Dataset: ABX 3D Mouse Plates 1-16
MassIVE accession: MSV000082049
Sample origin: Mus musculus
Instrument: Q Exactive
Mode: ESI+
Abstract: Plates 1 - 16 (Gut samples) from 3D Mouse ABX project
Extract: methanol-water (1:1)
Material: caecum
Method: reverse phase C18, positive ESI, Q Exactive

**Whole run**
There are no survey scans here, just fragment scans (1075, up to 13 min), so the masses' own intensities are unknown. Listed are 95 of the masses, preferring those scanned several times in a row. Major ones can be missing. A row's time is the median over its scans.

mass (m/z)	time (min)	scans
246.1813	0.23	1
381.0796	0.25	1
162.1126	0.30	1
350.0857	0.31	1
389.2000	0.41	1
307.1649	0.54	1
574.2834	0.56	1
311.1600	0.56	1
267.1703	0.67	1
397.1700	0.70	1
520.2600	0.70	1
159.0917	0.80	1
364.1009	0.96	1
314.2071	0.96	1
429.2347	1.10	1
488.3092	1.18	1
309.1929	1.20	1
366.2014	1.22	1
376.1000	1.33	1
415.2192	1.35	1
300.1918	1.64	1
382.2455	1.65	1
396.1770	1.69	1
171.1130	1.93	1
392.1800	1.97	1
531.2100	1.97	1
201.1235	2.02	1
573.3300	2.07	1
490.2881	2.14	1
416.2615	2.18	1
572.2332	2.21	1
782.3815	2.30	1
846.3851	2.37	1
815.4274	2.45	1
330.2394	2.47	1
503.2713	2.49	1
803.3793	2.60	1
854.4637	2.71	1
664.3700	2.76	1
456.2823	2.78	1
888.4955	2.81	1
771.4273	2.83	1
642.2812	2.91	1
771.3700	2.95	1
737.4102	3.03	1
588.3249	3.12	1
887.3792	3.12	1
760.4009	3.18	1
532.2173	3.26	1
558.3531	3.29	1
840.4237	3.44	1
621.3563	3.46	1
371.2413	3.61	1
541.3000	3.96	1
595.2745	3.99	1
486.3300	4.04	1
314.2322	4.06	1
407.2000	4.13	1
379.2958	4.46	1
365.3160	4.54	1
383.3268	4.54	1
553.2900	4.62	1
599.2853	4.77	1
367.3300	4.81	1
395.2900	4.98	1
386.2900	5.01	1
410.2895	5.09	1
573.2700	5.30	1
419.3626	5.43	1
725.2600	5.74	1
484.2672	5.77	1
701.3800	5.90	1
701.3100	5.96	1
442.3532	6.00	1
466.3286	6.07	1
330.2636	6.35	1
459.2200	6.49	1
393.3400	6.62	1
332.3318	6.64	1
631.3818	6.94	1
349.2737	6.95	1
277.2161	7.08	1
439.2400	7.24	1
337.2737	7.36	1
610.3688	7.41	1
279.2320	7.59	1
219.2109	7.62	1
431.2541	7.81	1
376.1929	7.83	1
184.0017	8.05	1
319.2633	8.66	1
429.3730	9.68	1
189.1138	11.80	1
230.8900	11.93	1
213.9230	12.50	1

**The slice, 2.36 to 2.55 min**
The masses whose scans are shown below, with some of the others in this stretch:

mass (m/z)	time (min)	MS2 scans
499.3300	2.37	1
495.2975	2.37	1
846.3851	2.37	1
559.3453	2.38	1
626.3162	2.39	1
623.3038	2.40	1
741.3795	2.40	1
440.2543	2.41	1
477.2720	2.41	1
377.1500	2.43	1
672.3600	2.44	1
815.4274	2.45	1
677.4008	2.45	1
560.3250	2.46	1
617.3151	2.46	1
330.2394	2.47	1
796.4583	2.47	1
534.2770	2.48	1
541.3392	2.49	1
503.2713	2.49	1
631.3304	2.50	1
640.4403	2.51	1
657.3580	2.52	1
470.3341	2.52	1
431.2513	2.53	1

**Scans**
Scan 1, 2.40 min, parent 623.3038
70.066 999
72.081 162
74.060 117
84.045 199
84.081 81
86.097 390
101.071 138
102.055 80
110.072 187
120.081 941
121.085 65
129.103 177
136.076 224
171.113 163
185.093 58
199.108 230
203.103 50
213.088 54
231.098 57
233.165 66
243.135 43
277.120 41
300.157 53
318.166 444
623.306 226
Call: Composition C28H43N6O10+; not identified further. Confidence 0.95. Class: Polypeptides. A better scan would help confirm this.

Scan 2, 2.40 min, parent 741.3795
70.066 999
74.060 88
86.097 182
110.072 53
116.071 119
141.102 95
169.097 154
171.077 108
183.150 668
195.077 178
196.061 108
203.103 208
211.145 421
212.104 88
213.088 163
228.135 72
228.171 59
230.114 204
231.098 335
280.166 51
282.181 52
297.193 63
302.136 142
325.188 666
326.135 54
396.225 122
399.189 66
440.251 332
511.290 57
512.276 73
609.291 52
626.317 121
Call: Assigned product ions: 183.150 C10H19N2O+, 70.066 C4H8N+. Likely formula C32H52N8O12 ([M+H]+, ion C32H53N8O12+). Confidence 0.70.
Candidates for C32H52N8O12 [M+H]+, with the chance of each:
  CC(C)CC(NC(=O)C1CCCN1C(=O)C(C)NC(=O)C(CCC(=O)O)NC(=O)C(N)C(C)O)C(=O)NC(CC(N)=O)C(=O)N1CCCC1C(=O)O (in silico), p=0.12
  none of these, p=0.88

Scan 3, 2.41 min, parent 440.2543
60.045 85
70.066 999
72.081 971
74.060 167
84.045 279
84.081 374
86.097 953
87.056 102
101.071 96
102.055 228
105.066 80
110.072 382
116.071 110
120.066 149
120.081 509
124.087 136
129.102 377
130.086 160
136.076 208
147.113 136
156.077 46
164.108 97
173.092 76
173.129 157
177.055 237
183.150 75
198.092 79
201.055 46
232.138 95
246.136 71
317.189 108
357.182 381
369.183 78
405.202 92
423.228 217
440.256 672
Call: Ion formula probably C25H34N3O4+. This ion alone may not settle the call. Confidence 0.59.

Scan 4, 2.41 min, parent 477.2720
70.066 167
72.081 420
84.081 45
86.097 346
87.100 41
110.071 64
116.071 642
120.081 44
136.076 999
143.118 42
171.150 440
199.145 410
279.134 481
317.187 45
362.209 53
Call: Assigned product ions: 136.076 C8H10NO+, 116.071 C5H10NO2+. Likely formula C24H36N4O6 ([M+H]+, ion C24H37N4O6+). Confidence 0.99.
Candidates for C24H36N4O6 [M+H]+, with the chance of each:
  CC(C)C(N)C(=O)NC(C(=O)NC(Cc1ccc(O)cc1)C(=O)N1CCCC1C(=O)O)C(C)C (in silico), p=0.19
  none of these, p=0.81

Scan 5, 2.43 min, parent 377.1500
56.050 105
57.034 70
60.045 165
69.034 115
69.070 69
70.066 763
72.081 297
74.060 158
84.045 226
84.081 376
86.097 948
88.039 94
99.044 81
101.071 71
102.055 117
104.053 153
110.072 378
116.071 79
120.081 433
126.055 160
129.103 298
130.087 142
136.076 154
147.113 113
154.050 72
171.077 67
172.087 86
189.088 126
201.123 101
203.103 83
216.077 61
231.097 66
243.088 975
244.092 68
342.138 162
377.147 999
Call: Tentative formulas, best first: C22H21N2O4+ 0.62. The first would be C22H20N2O4 as [M+H]+. Under C22H21N2O4+: assigned ions: 120.081 C8H10N+, 86.097 C5H12N+, 84.081 C5H10N+, 84.045 C4H6NO+, 72.081 C4H10N+, 70.066 C4H8N+. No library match.

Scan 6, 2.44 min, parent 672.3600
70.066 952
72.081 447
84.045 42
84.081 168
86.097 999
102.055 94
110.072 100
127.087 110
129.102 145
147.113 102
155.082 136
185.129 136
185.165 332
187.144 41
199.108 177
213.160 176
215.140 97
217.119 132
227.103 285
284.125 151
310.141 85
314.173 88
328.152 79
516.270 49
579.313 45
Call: Ion formula probably C29H50N7O11+. This ion alone may not settle the call. Confidence 0.59.

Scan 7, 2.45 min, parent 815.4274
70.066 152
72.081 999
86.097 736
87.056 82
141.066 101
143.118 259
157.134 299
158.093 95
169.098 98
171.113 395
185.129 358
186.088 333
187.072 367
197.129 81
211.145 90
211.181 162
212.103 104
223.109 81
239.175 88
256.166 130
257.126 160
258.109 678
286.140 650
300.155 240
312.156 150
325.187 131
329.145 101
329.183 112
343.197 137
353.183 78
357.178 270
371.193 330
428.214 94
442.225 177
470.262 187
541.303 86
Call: Small ions: 171.113 C8H15N2O2+, 157.134 C8H17N2O+, 143.118 C7H15N2O+, 86.097 C5H12N+, 72.081 C4H10N+. Formula: undetermined. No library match.

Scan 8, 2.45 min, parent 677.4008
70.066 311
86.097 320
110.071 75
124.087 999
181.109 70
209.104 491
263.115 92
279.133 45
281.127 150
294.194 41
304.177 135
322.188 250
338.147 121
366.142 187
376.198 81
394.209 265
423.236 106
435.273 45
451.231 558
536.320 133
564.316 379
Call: Small ions: 124.087 C6H10N3+, 110.071 C5H8N3+, 86.097 C5H12N+, 70.066 C4H8N+. Formula: undetermined. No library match.

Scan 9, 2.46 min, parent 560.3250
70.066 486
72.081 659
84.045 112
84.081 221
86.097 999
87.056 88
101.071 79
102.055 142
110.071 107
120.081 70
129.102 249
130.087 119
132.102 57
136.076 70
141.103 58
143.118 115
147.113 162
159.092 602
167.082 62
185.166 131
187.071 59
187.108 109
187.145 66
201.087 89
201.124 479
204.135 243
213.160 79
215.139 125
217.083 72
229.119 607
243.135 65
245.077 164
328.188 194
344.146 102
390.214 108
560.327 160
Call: Small ions: 159.092 C10H11N2+, 86.097 C5H12N+, 84.081 C5H10N+, 72.081 C4H10N+, 70.066 C4H8N+. Formula: undetermined. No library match.

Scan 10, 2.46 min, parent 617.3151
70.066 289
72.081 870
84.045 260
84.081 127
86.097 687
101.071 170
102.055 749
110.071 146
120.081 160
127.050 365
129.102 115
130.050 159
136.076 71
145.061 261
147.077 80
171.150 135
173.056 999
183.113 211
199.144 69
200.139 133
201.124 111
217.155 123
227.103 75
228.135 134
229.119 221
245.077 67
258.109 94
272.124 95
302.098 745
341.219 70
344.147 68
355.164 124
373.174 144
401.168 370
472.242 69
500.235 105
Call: Ion formula probably C26H45N6O11+. The call may need more than this one scan. Confidence 0.78.

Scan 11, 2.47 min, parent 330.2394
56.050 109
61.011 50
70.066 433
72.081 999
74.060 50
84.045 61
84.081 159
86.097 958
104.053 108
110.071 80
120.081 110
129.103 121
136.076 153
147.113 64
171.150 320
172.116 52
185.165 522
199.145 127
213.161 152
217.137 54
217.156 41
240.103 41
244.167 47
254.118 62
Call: Assigned ions: 86.097 C5H12N+, 72.081 C4H10N+. Likely formula C16H31N3O4 ([M+H]+, ion C16H32N3O4+). Confidence 0.95.
Candidates for C16H31N3O4 [M+H]+, with the chance of each:
  Leu-Val-Val, CC(C)CC(N)C(=O)NC(C(=O)NC(C(=O)O)C(C)C)C(C)C, p=0.11
  Ile-Val-Val, CCC(C)C(N)C(=O)NC(C(=O)NC(C(=O)O)C(C)C)C(C)C, p=0.05
  Val-Ile-Val, CCC(C)C(NC(=O)C(N)C(C)C)C(=O)NC(C(=O)O)C(C)C, p=0.05
  Val-Leu-Val, CC(C)CC(NC(=O)C(N)C(C)C)C(=O)NC(C(=O)O)C(C)C, p=0.03
  none of these, p=0.76

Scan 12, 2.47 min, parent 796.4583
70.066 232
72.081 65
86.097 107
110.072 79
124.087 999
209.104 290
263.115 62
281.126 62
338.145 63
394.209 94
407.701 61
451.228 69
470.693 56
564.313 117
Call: Small ions: 124.087 C6H10N3+, 110.072 C5H8N3+, 86.097 C5H12N+, 72.081 C4H10N+, 70.066 C4H8N+. Formula: undetermined. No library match.

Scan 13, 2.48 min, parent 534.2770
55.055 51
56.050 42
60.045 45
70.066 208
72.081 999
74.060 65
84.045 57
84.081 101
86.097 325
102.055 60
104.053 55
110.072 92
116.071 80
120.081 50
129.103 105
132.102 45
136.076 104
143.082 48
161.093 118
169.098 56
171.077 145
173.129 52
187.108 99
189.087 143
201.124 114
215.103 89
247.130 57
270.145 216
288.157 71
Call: Small ions: 171.077 C7H11N2O3+, 161.093 C6H13N2O3+, 86.097 C5H12N+, 72.081 C4H10N+, 70.066 C4H8N+. Tentative formulas, best first: C22H40N5O10+ 0.16. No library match.

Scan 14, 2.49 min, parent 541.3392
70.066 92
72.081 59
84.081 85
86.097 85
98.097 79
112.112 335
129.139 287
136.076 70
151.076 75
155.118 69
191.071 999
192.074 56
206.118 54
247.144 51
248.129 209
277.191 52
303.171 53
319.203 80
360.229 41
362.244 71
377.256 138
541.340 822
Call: Fragment formulas: 191.071 C11H11O3+, 112.112 C7H14N+. Likely formula C30H44N4O5 ([M+H]+, ion C30H45N4O5+). Confidence 0.90.

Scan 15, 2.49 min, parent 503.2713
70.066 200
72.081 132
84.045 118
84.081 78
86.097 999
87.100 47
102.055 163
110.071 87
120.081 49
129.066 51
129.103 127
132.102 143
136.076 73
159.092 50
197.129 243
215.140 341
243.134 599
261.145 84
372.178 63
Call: Assigned product ions: 243.134 C11H19N2O4+, 215.140 C10H19N2O3+, 197.129 C10H17N2O2+, 86.097 C5H12N+. Tentatively CC(C)CC(N)C(=O)NC(CCC(=O)O)C(=O)NC(CCC(=O)O)C(=O)NC(CC(C)C)C(=O)O or a related isomer (C22H38N4O9, [M+H]+). Confidence 0.52. Class: Polypeptides.
Candidates for C22H38N4O9 [M+H]+, with the chance of each:
  CC(C)CC(N)C(=O)NC(CCC(=O)O)C(=O)NC(CCC(=O)O)C(=O)NC(CC(C)C)C(=O)O, p=0.34
  none of these, p=0.66

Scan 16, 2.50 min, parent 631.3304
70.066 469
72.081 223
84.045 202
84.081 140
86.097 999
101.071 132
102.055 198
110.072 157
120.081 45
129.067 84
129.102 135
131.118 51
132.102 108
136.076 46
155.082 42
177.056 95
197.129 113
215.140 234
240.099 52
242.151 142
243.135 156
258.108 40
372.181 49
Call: Fragments: 86.097 C5H12N+, 70.066 C4H8N+. Likely formula C27H46N6O11 ([M+H]+, ion C27H47N6O11+). Confidence 0.93.

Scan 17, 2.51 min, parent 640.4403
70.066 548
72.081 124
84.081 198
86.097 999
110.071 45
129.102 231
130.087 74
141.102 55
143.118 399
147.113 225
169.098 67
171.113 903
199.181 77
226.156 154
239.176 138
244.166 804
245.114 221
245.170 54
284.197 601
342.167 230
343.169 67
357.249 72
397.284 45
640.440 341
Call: Fragments: 244.166 C11H22N3O3+, 171.113 C8H15N2O2+, 86.097 C5H12N+. Likely formula C31H57N7O7 ([M+H]+, ion C31H58N7O7+). Confidence 0.95.

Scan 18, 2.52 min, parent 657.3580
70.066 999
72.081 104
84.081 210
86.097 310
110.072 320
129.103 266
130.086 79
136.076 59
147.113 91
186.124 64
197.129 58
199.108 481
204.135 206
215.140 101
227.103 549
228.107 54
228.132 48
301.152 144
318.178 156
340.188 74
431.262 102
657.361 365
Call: Peaks explained: 227.103 C10H15N2O4+, 70.066 C4H8N+. Likely formula C28H48N8O10 ([M+H]+, ion C28H49N8O10+). Confidence 0.99.
Candidates for C28H48N8O10 [M+H]+, with the chance of each:
  CCC(C)C(NC(=O)C(CCC(=O)O)NC(=O)C1CCCN1)C(=O)NC(CC(N)=O)C(=O)NCC(=O)NC(CCCCN)C(=O)O (in silico), p=0.05
  CC(C)CC(NC(=O)C(CCC(=O)O)NC(=O)C1CCCN1)C(=O)NC(CC(N)=O)C(=O)NCC(=O)NC(CCCCN)C(=O)O (in silico), p=0.05
  none of these, p=0.90

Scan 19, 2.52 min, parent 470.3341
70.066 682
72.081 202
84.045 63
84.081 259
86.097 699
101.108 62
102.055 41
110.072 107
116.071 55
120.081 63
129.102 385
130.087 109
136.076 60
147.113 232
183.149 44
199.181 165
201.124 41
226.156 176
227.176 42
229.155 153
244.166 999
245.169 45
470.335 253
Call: Fragment formulas: 244.166 C11H22N3O3+, 86.097 C5H12N+, 84.081 C5H10N+, 70.066 C4H8N+. Likely formula C23H43N5O5 ([M+H]+, ion C23H44N5O5+). Confidence 0.99. Class: Polypeptides.

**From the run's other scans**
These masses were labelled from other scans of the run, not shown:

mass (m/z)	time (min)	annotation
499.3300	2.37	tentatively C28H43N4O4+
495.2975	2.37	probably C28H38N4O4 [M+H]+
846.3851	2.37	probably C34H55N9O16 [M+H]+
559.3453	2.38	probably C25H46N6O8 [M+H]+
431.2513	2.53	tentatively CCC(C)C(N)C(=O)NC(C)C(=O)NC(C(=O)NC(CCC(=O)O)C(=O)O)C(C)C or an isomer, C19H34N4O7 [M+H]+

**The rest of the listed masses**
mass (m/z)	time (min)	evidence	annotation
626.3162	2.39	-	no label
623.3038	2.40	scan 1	probably C28H43N6O10+
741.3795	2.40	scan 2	probably C32H52N8O12 [M+H]+
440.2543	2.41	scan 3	tentatively C25H34N3O4+
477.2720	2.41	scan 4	probably C24H36N4O6 [M+H]+
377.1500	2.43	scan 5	no label
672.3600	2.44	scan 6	tentatively C29H50N7O11+
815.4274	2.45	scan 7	no label
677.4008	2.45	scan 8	no label
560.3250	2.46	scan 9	no label
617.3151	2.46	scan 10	tentatively C26H45N6O11+
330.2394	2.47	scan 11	probably C16H31N3O4 [M+H]+
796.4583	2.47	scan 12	no label
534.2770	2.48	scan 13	no label
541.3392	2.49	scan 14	probably C30H44N4O5 [M+H]+
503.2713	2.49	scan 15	tentatively CC(C)CC(N)C(=O)NC(CCC(=O)O)C(=O)NC(CCC(=O)O)C(=O)NC(CC(C)C)C(=O)O or an isomer, C22H38N4O9 [M+H]+
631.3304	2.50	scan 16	probably C27H46N6O11 [M+H]+
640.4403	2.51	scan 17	probably C31H57N7O7 [M+H]+
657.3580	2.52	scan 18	probably C28H48N8O10 [M+H]+
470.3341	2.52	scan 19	probably C23H43N5O5 [M+H]+